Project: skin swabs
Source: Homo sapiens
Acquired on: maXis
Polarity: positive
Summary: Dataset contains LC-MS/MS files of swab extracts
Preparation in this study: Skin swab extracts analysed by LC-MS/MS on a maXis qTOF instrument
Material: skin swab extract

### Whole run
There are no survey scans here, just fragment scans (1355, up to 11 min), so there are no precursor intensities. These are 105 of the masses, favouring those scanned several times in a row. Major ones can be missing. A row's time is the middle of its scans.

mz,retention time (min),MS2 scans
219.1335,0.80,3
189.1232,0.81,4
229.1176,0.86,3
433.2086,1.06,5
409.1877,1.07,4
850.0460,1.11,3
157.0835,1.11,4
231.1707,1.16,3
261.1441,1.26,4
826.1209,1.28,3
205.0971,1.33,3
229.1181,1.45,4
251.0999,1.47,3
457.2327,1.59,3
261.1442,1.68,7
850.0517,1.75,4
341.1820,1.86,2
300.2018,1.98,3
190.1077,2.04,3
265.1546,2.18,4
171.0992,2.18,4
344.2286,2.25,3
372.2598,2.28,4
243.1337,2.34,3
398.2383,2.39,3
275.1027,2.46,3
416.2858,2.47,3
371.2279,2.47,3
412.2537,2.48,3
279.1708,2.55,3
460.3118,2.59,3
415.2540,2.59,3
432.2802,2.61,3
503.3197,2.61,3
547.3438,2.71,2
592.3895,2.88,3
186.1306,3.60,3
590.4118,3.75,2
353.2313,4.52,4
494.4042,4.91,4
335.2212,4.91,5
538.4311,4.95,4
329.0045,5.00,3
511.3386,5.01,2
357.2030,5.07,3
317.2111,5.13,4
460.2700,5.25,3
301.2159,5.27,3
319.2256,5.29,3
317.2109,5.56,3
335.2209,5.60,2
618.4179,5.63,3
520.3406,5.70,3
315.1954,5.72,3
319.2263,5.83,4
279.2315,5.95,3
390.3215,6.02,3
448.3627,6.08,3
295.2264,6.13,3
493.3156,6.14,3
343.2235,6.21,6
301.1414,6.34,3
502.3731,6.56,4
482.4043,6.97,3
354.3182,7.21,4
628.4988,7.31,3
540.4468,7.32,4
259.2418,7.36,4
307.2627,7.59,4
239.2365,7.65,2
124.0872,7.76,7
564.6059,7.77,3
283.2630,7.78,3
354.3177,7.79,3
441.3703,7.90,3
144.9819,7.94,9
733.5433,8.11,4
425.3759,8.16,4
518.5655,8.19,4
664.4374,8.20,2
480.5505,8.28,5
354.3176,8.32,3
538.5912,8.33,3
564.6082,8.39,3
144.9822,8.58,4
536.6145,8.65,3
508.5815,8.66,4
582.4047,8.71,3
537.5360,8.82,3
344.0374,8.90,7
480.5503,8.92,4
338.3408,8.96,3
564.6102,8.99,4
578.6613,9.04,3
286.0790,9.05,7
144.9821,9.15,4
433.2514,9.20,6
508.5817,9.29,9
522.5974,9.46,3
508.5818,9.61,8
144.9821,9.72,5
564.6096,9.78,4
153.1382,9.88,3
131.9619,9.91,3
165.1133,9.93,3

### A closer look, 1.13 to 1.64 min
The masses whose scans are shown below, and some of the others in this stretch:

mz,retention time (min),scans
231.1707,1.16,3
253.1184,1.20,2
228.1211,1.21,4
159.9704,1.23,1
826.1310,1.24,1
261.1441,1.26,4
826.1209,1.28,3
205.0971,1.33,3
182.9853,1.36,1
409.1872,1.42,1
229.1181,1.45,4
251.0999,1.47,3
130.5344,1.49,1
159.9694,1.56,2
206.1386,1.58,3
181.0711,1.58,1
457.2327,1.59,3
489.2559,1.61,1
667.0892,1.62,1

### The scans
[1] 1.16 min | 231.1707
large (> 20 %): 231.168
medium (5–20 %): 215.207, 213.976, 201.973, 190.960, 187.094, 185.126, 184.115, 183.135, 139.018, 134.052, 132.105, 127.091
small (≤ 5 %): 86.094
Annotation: Tentative composition C11H23N2O3+. A better scan would help confirm this.

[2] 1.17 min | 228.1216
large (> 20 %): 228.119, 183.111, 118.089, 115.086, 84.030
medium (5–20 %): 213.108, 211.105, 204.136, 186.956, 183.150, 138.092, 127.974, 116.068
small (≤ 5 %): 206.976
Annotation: Ion formula C9H19NNaO4+; adduct and structure open. This ion alone may not settle the call. Some main peaks are unassigned, so the spectrum may be mixed.

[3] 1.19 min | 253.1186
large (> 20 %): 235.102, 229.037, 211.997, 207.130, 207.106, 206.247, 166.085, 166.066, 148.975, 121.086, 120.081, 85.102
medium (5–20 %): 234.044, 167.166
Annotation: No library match. Tentative formulas, best first: C12H17N2O4+, score 0.11. By mass alone: 121.086 C5H13O3+, 85.102 C6H13+.

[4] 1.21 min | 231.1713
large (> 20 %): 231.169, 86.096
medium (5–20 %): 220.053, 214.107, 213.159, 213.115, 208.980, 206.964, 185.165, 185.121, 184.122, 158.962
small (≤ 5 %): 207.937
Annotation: Ion C11H23N2O3+, likely [M+H]+ of C11H22N2O3; structure open. (p = 0.80). Likely class: Carboxylic acids and derivatives.
Ranked candidates for C11H22N2O3 [M+H]+:
H-Ile-Val-OH, CCC(C)C(N)C(=O)NC(C(=O)O)C(C)C: 0.16
Leucylvaline, CC(C)CC(N)C(=O)NC(C(=O)O)C(C)C: 0.11
none of these: 0.73
Peak formulas, by exact mass:
86.096 C5H12N+
185.165 C10H21N2O+
213.159 C11H21N2O2+
231.169 precursor

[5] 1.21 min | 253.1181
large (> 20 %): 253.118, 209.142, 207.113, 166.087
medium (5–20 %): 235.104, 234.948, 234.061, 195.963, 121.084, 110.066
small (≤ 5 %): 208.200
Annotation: Tentative composition C12H17N2O4+.

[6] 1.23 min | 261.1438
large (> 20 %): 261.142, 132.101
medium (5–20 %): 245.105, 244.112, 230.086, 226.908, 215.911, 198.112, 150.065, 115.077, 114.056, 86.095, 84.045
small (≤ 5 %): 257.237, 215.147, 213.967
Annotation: Tentatively gamma-Glutamylleucine, CC(C)CC(NC(=O)CCC(N)C(=O)O)C(=O)O or a related isomer (C11H20N2O5, [M+H]+). (p = 0.51). Likely class: Carboxylic acids and derivatives.
Ranked candidates for C11H20N2O5 [M+H]+:
gamma-Glutamylleucine, CC(C)CC(NC(=O)CCC(N)C(=O)O)C(=O)O: 0.37
gamma-Glu-Ile, CCC(C)C(NC(=O)CCC(N)C(=O)O)C(=O)O: 0.25
2-[[(4S)-4-amino-4-carboxybutanoyl]amino]hexanoic acid, CCCCC(NC(=O)CCC(N)C(=O)O)C(=O)O: 0.04
none of these: 0.34
Peak formulas, by exact mass:
84.045 C4H6NO+
86.095 C5H12N+
114.056 C5H8NO2+
115.077 C6H11O2+
132.101 C6H14NO2+
198.112 C10H16NO3+
261.142 precursor

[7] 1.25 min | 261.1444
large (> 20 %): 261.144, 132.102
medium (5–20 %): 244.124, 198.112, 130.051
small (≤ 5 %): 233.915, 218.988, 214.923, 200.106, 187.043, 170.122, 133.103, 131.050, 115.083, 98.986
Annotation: Ion C11H21N2O5+, likely [M+H]+ of C11H20N2O5; structure open. (p = 0.90). Likely class: Carboxylic acids and derivatives. A better scan would help confirm this.
Ranked candidates for C11H20N2O5 [M+H]+:
gamma-Glutamylleucine, CC(C)CC(NC(=O)CCC(N)C(=O)O)C(=O)O: 0.30
gamma-Glu-Ile, CCC(C)C(NC(=O)CCC(N)C(=O)O)C(=O)O: 0.20
2-[[(4S)-4-amino-4-carboxybutanoyl]amino]hexanoic acid, CCCCC(NC(=O)CCC(N)C(=O)O)C(=O)O: 0.03
none of these: 0.47
Peak formulas, by exact mass:
130.051 C5H8NO3+
131.050 C9H7O+
132.102 C6H14NO2+
198.112 C10H16NO3+
261.144 precursor

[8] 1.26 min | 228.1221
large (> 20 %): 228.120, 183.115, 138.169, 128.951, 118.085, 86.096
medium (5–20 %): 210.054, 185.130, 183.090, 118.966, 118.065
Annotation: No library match. No formula scored well. By mass alone: 118.085 C5H12NO2+, 86.096 C5H12N+. Often a marker: 86.096 (leucine or isoleucine immonium); isomers are possible.

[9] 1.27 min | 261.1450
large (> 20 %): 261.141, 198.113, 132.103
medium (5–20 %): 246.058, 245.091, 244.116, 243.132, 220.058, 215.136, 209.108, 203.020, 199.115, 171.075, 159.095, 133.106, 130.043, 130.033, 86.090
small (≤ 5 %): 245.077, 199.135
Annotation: Tentative composition C11H21N2O5+.

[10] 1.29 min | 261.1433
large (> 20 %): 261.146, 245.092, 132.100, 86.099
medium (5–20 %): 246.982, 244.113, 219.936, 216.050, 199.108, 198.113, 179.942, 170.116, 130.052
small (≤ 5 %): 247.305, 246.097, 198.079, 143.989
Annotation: Ion formula C11H21N2O5+; adduct and structure open.

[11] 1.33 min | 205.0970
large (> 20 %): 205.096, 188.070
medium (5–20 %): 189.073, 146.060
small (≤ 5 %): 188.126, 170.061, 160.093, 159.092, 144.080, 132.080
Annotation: Ion formula C11H13N2O2+; adduct and structure open. (p = 1.00). Likely class: Indoles and derivatives.
Peak formulas, by exact mass:
146.060 C9H8NO+
188.070 C11H10NO2+
205.096 precursor

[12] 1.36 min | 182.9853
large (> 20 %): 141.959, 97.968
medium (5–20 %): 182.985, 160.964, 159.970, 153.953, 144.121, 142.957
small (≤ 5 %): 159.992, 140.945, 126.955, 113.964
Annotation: Likely inorganic or metal-containing ion. A better scan would help confirm this. (p = 0.67)

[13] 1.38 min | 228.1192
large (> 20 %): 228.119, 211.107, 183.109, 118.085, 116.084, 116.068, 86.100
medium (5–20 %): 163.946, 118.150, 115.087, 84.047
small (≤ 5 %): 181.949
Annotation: Tentative composition C9H19NNaO4+. This ion alone may not settle the call. Some main peaks are unassigned, so the spectrum may be mixed.

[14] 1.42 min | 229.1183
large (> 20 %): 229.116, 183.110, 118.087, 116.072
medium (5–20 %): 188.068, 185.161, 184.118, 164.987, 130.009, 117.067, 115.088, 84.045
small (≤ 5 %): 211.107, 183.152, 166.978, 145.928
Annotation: Ion C10H17N2O4+, likely [M+H]+ of C10H16N2O4; structure open. (p = 0.87). Likely class: Carboxylic acids and derivatives. A better scan would help confirm this.
Ranked candidates for C10H16N2O4 [M+H]+:
Pyroglutamylvaline, CC(C)C(NC(=O)C1CCC(=O)N1)C(=O)O: 0.28
3-(3,6-dioxo-5-propan-2-ylpiperazin-2-yl)propanoic acid, CC(C)C1NC(=O)C(CCC(=O)O)NC1=O: 0.10
none of these: 0.62
Peak formulas, by exact mass:
84.045 C4H6NO+
115.088 C5H11N2O+
116.072 C5H10NO2+
117.067 C4H9N2O2+
118.087 C5H12NO2+
211.107 C10H15N2O3+
229.116 precursor

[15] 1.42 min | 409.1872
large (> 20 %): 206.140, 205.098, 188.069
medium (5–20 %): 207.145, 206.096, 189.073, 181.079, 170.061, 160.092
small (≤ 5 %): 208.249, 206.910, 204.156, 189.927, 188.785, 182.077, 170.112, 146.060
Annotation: Ion formula C22H25N4O4+; adduct and structure open. (p = 0.99). Likely class: Indoles and derivatives.
Peak formulas, by exact mass:
146.060 C9H8NO+
170.061 C11H8NO+
205.098 C11H13N2O2+
206.096 C15H12N+

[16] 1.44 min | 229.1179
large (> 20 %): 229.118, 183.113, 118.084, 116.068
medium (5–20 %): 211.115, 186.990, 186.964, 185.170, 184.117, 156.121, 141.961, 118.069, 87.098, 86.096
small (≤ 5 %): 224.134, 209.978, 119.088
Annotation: Ion formula C10H17N2O4+; adduct and structure open. A better scan would help confirm this.

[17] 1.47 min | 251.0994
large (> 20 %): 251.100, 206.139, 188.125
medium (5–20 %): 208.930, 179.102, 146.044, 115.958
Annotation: Appears at about the same time as scan 14, and the two masses fit one molecule, C10H16N2O4, as [M+H]+ there and [M+Na]+ here. So this ion is probably C10H16N2NaO4+.

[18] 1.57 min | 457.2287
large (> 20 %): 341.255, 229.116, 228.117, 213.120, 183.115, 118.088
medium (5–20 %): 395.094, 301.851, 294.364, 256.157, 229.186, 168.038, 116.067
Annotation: Ion C20H33N4O8+, likely [2M+H]+ of C10H16N2O4; structure open. This ion alone may not settle the call. (p = 0.78).
Peak formulas, by exact mass:
213.120 C5H17N4O5+
228.117 C6H18N3O6+
341.255 C17H33N4O3+

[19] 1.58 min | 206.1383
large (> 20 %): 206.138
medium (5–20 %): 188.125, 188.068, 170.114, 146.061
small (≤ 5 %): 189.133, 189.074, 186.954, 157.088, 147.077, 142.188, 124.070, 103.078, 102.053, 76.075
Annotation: Tentative composition C9H20NO4+.

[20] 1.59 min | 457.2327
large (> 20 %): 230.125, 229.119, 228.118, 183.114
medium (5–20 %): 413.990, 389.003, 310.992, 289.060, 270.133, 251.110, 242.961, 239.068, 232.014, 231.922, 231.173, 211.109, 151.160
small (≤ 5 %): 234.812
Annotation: Tentative composition C20H33N4O8+. This ion alone may not settle the call. (p = 0.56).
Peak formulas, by exact mass:
183.114 C9H15N2O2+
211.109 C10H15N2O3+
228.118 C6H18N3O6+
229.119 C10H17N2O4+
231.173 C16H23O+
251.110 C10H19O7+
270.133 C13H20NO5+

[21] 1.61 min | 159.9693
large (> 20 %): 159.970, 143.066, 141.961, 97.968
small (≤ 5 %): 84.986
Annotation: Tentative composition C4H2NO4S+. A better scan would help confirm this. (p = 0.80).
Peak formulas, by exact mass:
97.968 C3NOS+
159.970 precursor

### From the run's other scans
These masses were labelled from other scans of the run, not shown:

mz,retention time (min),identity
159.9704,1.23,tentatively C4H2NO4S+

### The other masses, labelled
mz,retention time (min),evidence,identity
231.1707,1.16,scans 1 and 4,probably C11H22N2O3 [M+H]+
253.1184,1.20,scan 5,tentatively C12H17N2O4+
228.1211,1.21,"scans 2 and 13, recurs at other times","probably C9H19NNaO4+ (the spectrum may be mixed) (perhaps background, or a peak's tail)"
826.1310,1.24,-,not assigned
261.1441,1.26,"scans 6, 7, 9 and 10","tentatively gamma-Glutamylleucine or an isomer, C11H20N2O5 [M+H]+"
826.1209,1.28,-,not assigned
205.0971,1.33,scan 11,C11H13N2O2+
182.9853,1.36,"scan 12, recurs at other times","probably an inorganic or metal-containing ion (perhaps background, or a peak's tail)"
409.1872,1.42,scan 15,C22H25N4O4+
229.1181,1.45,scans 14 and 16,probably C10H16N2O4 [M+H]+
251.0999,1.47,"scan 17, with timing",probably [M+Na]+ of the molecule that gives 229.1181 (C10H16N2O4)
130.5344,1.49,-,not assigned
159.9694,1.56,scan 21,tentatively C4H2NO4S+
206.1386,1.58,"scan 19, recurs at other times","tentatively C9H20NO4+ (perhaps background, or a peak's tail)"
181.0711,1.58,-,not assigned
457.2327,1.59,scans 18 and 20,probably C10H16N2O4 [2M+H]+
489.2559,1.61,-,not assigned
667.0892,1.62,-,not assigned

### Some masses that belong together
- At 1.45 min, 2 masses probably come from one molecule, C10H16N2O4: 229.1181 [M+H]+ and 251.0999 [M+Na]+.